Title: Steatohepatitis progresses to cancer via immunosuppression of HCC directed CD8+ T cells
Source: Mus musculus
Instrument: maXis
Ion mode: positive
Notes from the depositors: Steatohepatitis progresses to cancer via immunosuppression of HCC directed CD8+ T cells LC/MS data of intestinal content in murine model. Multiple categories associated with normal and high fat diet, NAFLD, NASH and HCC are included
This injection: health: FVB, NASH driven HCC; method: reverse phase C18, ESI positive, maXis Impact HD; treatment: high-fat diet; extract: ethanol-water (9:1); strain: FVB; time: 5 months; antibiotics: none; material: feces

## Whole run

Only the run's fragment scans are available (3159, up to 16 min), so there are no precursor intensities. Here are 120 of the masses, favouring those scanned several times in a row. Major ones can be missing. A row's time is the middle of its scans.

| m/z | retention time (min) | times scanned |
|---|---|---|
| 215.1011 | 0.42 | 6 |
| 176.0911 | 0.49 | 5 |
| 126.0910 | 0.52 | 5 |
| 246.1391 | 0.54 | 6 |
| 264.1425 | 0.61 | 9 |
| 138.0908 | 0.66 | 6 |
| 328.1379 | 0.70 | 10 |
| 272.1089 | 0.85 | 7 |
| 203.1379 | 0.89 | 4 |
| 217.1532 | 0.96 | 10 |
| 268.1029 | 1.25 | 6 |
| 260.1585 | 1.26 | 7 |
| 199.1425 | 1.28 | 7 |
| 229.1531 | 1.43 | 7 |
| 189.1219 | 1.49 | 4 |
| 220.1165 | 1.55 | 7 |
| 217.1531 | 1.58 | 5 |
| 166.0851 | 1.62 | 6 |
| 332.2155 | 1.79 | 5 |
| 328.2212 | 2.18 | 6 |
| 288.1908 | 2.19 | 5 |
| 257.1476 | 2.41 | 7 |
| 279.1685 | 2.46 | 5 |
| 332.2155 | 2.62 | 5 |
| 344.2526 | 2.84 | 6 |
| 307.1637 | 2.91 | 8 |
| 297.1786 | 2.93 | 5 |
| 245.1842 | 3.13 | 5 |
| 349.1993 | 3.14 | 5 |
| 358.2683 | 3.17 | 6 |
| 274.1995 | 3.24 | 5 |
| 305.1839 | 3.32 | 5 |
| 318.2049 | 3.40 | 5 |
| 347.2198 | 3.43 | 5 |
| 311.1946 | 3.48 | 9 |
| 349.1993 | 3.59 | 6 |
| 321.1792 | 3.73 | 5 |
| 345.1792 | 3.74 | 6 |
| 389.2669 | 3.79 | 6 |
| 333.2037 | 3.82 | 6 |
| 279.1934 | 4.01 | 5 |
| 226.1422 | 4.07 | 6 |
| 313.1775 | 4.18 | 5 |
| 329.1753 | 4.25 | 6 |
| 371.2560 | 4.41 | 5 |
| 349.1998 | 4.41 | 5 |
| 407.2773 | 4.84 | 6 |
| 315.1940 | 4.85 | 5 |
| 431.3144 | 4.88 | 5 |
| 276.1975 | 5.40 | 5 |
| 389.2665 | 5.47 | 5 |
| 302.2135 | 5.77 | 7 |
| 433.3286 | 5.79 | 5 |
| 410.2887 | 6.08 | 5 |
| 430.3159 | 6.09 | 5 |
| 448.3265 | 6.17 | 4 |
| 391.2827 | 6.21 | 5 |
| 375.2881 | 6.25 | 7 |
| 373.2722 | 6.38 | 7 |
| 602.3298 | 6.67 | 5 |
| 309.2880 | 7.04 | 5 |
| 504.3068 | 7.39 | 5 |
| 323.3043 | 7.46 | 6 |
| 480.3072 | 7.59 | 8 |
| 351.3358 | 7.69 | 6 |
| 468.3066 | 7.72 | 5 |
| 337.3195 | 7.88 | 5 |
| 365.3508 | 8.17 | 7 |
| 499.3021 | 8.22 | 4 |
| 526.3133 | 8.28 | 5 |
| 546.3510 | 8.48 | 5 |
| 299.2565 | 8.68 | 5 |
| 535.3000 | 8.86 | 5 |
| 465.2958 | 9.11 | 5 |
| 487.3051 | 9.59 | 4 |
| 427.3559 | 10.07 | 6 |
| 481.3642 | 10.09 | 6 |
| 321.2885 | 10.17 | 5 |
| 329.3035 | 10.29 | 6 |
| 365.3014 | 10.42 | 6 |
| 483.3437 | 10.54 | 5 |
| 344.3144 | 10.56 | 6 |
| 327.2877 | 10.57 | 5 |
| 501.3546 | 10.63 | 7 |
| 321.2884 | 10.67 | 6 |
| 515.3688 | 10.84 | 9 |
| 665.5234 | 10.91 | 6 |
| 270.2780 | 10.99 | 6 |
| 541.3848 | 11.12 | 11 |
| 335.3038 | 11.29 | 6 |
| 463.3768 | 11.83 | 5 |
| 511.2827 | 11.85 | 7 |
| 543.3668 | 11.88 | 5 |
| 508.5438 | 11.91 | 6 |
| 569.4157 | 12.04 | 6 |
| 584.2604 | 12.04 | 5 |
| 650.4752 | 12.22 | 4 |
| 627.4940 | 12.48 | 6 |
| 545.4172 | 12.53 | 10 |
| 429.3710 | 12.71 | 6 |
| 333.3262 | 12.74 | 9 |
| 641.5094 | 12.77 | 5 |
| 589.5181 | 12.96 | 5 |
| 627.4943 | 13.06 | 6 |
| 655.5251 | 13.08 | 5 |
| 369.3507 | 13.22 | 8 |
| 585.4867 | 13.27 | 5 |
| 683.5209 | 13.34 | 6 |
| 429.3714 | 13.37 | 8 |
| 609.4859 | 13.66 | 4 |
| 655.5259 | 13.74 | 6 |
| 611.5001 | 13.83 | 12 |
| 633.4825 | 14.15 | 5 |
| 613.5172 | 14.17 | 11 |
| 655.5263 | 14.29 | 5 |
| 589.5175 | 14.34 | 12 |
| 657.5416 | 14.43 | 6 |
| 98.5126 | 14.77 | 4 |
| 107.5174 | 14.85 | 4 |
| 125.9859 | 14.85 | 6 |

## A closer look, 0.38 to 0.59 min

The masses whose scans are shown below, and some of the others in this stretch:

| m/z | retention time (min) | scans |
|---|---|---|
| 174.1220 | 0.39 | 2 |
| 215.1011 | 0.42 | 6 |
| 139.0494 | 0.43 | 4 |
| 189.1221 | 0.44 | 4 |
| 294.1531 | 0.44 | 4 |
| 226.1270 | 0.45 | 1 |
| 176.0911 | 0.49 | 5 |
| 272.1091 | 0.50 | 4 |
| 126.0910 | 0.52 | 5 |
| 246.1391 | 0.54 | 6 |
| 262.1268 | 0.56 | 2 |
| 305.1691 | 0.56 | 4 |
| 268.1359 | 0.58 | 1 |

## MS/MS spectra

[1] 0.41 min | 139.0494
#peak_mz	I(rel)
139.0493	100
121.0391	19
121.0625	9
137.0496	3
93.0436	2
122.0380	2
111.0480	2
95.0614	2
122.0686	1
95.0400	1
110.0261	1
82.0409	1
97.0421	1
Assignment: Tentatively Urocanic acid, O=C(O)C=Cc1cnc[nH]1 (C6H6N2O2, [M+H]+). This scan alone may not settle the call.
Possible structures for C6H6N2O2 [M+H]+ (probability): Urocanic acid, O=C(O)C=Cc1cnc[nH]1, p=59%; not listed, p=41%
Peak formulas, by exact mass: 93.0436: C5H5N2+ loss of CH2O2; 121.0391: C6H5N2O+ loss of H2O; 139.0493: C6H7N2O2+ precursor

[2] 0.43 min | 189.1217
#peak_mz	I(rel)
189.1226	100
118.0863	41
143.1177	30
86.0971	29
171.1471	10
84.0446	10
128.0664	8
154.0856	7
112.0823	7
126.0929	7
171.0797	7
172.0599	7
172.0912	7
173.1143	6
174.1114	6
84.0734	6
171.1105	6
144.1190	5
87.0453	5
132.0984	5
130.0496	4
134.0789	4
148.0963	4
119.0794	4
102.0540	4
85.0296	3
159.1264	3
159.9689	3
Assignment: Likely formula C8H16N2O3 ([M+H]+, ion C8H17N2O3+). Likely class: Carboxylic acids and derivatives.
Peak formulas, by exact mass: 84.0446: C4H6NO+; 86.0971: C5H12N+; 102.0540: C4H8NO2+ loss of C4H9NO; 118.0863: C5H12NO2+ loss of C3H5NO; 130.0496: C5H8NO3+ loss of C3H9N; 143.1177: C7H15N2O+ loss of CH2O2; 148.0963: C6H14NO3+ loss of C2H3N; 154.0856: C8H12NO2+ loss of H2O + NH3; 189.1226: C8H17N2O3+ precursor

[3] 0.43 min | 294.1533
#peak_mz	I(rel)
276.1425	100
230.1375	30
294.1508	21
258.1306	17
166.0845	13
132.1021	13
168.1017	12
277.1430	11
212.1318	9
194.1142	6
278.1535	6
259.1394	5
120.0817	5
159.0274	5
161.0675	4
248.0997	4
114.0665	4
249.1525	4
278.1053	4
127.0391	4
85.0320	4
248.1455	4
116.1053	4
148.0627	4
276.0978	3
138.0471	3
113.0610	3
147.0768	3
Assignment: Likely formula C12H23NO7 ([M+H]+, ion C12H24NO7+).
Possible structures for C12H23NO7 [M+H]+ (probability): CC(C)CC(NC(C=O)C(O)C(O)C(O)CO)C(=O)O, p=20%; CCC(C)C(NC(C=O)C(O)C(O)C(O)CO)C(=O)O (in silico), p=4%; CCC(C)C(N)C(=O)OC(C=O)C(O)C(O)C(O)CO, p=3%; not listed, p=73%
Peak formulas, by exact mass: 132.1021: C6H14NO2+; 159.0274: C6H7O5+; 166.0845: C9H12NO2+; 168.1017: C9H14NO2+; 230.1375: C11H20NO4+ loss of CH2O2 + H2O; 258.1306: C12H20NO5+ loss of 2 H2O; 276.1425: C12H22NO6+ loss of H2O; 294.1508: C12H24NO7+ precursor

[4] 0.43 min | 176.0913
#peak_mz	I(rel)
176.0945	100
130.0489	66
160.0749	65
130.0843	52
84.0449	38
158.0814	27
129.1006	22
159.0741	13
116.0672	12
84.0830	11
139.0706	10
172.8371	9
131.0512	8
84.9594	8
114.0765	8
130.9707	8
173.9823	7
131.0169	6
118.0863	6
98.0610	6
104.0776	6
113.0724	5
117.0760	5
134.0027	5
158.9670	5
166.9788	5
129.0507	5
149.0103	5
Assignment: Neutral losses: H2O to 158.0814, C2H6O to 130.0489. By mass alone: 118.0863 C5H12NO2+, 98.0610 C5H8NO+, 84.0449 C4H6NO+. Often a marker: 84.0449 (glutamate or glutamine fragment); isomers are possible.

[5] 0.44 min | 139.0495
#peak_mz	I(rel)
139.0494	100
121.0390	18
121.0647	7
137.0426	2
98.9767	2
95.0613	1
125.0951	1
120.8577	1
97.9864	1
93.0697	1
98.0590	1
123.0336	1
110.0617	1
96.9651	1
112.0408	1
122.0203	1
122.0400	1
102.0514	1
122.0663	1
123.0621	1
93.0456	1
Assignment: Tentatively Urocanic acid, O=C(O)C=Cc1cnc[nH]1 (C6H6N2O2, [M+H]+). This scan alone may not settle the call.
Possible structures for C6H6N2O2 [M+H]+ (probability): Urocanic acid, O=C(O)C=Cc1cnc[nH]1, p=59%; not listed, p=41%
Peak formulas, by exact mass: 95.0613: C5H7N2+ loss of CO2; 121.0390: C6H5N2O+ loss of H2O

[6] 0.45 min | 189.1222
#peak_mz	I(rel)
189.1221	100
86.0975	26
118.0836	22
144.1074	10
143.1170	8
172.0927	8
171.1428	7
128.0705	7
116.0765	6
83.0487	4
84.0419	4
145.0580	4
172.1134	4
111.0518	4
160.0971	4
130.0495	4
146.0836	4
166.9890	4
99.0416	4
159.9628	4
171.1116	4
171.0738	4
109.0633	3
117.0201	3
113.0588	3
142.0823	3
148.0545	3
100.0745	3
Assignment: Likely formula C8H16N2O3 ([M+H]+, ion C8H17N2O3+).

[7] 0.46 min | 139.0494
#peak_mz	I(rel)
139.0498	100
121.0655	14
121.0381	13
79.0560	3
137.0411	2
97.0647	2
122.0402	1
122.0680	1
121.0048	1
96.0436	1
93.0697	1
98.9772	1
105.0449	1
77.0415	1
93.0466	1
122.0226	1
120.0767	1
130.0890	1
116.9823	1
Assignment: The ion is C6H7N2O2+. This scan alone may not settle the call.

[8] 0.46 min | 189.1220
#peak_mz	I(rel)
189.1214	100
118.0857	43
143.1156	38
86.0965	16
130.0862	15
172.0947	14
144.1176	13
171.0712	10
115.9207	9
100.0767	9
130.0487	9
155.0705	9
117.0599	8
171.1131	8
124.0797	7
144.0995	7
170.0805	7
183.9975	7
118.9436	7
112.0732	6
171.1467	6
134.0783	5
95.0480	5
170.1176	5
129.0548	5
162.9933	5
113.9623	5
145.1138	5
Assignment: Likely formula C8H16N2O3 ([M+H]+, ion C8H17N2O3+).

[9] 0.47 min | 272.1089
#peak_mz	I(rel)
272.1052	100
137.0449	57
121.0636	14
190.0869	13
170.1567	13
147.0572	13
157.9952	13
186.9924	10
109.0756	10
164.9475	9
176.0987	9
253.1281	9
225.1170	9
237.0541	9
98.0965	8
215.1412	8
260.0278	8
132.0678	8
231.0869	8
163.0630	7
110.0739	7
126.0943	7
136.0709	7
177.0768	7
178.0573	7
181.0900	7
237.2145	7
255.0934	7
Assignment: By mass alone: 98.0965 C6H12N+.

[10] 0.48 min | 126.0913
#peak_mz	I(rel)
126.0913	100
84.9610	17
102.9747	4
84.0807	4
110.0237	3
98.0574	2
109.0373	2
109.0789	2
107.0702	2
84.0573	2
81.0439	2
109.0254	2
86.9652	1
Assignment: Ion formula probably C7H12NO+. This scan alone may not settle the call.

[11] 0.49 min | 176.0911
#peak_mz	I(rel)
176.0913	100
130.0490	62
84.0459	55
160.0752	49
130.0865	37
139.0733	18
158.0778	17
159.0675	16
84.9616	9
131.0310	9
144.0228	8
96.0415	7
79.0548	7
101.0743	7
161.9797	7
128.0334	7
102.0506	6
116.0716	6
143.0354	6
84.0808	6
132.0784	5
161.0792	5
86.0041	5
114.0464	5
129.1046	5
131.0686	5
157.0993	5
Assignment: Tentatively Poly(gamma-ethyl L-glutamate), CCOC(=O)CCC(N)C(=O)O (C7H13NO4, [M+H]+).

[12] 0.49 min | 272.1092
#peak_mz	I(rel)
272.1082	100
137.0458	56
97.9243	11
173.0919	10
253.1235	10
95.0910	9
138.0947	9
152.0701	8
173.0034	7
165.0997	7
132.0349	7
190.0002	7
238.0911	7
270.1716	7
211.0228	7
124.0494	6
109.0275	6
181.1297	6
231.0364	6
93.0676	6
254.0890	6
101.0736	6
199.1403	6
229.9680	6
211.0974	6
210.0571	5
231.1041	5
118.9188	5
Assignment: Ion formula probably C10H19NNaO6+. Another ion of the same compound would help confirm this.

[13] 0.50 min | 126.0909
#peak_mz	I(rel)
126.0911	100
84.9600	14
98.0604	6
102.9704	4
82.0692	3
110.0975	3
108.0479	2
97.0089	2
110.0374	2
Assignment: Ion formula probably C7H12NO+. This scan alone may not settle the call.

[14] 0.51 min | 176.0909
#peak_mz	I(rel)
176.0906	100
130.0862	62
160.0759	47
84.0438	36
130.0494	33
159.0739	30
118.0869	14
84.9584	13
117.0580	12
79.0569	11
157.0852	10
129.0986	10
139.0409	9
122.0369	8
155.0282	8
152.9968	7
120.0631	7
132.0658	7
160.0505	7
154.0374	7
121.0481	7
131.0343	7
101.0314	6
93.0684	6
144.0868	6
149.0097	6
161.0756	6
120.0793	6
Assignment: Likely formula C7H13NO4 ([M+H]+, ion C7H14NO4+).

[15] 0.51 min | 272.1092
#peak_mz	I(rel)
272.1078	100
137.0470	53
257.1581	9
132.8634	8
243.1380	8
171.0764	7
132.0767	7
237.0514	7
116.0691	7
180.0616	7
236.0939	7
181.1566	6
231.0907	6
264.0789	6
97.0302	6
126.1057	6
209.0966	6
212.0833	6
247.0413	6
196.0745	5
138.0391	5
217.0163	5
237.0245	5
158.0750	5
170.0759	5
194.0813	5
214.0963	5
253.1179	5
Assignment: Ion formula probably C10H19NNaO6+. Another ion of the same compound would help confirm this.

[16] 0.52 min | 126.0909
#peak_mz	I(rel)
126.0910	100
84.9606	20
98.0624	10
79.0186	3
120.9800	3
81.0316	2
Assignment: The ion is C7H12NO+.

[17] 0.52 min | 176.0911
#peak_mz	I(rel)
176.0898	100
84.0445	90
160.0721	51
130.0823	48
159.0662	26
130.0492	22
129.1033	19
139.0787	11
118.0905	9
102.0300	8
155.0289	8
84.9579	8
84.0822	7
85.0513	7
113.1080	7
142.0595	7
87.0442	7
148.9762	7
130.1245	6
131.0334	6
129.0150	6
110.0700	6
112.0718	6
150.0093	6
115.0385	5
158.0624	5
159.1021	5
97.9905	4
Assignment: Likely formula C7H13NO4 ([M+H]+, ion C7H14NO4+).
Possible structures for C7H13NO4 [M+H]+ (probability): Poly(gamma-ethyl L-glutamate), CCOC(=O)CCC(N)C(=O)O, p=44%; dimethyl 2-aminopentanedioate, COC(=O)CCC(N)C(=O)OC, p=6%; not listed, p=50%
Peak formulas, by exact mass: 84.0445: C4H6NO+ loss of C3H8O3; 87.0442: C4H7O2+ loss of C3H7NO2; 115.0385: C5H7O3+ loss of C2H7NO; 130.0492: C5H8NO3+ loss of C2H6O; 131.0334: C5H7O4+ loss of C2H7N; 176.0898: C7H14NO4+ precursor

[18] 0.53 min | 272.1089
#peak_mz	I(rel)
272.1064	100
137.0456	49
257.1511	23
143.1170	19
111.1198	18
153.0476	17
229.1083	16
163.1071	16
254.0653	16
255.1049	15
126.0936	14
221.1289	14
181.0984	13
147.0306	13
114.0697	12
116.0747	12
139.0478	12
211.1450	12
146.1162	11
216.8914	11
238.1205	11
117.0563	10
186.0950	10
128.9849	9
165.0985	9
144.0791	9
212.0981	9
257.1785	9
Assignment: Neutral losses: H2S to 238.1205.

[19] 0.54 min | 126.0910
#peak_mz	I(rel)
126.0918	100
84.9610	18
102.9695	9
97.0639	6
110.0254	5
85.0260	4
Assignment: Ion formula probably C7H12NO+.

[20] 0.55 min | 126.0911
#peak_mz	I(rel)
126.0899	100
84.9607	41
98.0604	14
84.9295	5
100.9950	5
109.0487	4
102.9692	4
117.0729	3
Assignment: Ion formula probably C7H12NO+. This scan alone may not settle the call.

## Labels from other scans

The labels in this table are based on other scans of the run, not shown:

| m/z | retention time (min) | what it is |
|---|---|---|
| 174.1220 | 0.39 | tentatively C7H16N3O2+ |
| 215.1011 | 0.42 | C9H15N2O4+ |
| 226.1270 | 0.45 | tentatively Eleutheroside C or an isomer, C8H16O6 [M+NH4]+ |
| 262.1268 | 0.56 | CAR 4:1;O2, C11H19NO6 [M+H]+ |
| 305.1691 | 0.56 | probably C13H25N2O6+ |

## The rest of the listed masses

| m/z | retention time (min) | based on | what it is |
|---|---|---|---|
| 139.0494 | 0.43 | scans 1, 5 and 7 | tentatively Urocanic acid, C6H6N2O2 [M+H]+ |
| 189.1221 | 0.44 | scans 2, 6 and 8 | probably C8H16N2O3 [M+H]+ |
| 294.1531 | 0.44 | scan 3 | probably C12H23NO7 [M+H]+ |
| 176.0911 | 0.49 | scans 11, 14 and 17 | tentatively Poly(gamma-ethyl L-glutamate), C7H13NO4 [M+H]+ |
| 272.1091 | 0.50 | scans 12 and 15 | tentatively C10H19NNaO6+ |
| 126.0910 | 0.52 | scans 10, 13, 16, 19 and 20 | tentatively C7H12NO+ |
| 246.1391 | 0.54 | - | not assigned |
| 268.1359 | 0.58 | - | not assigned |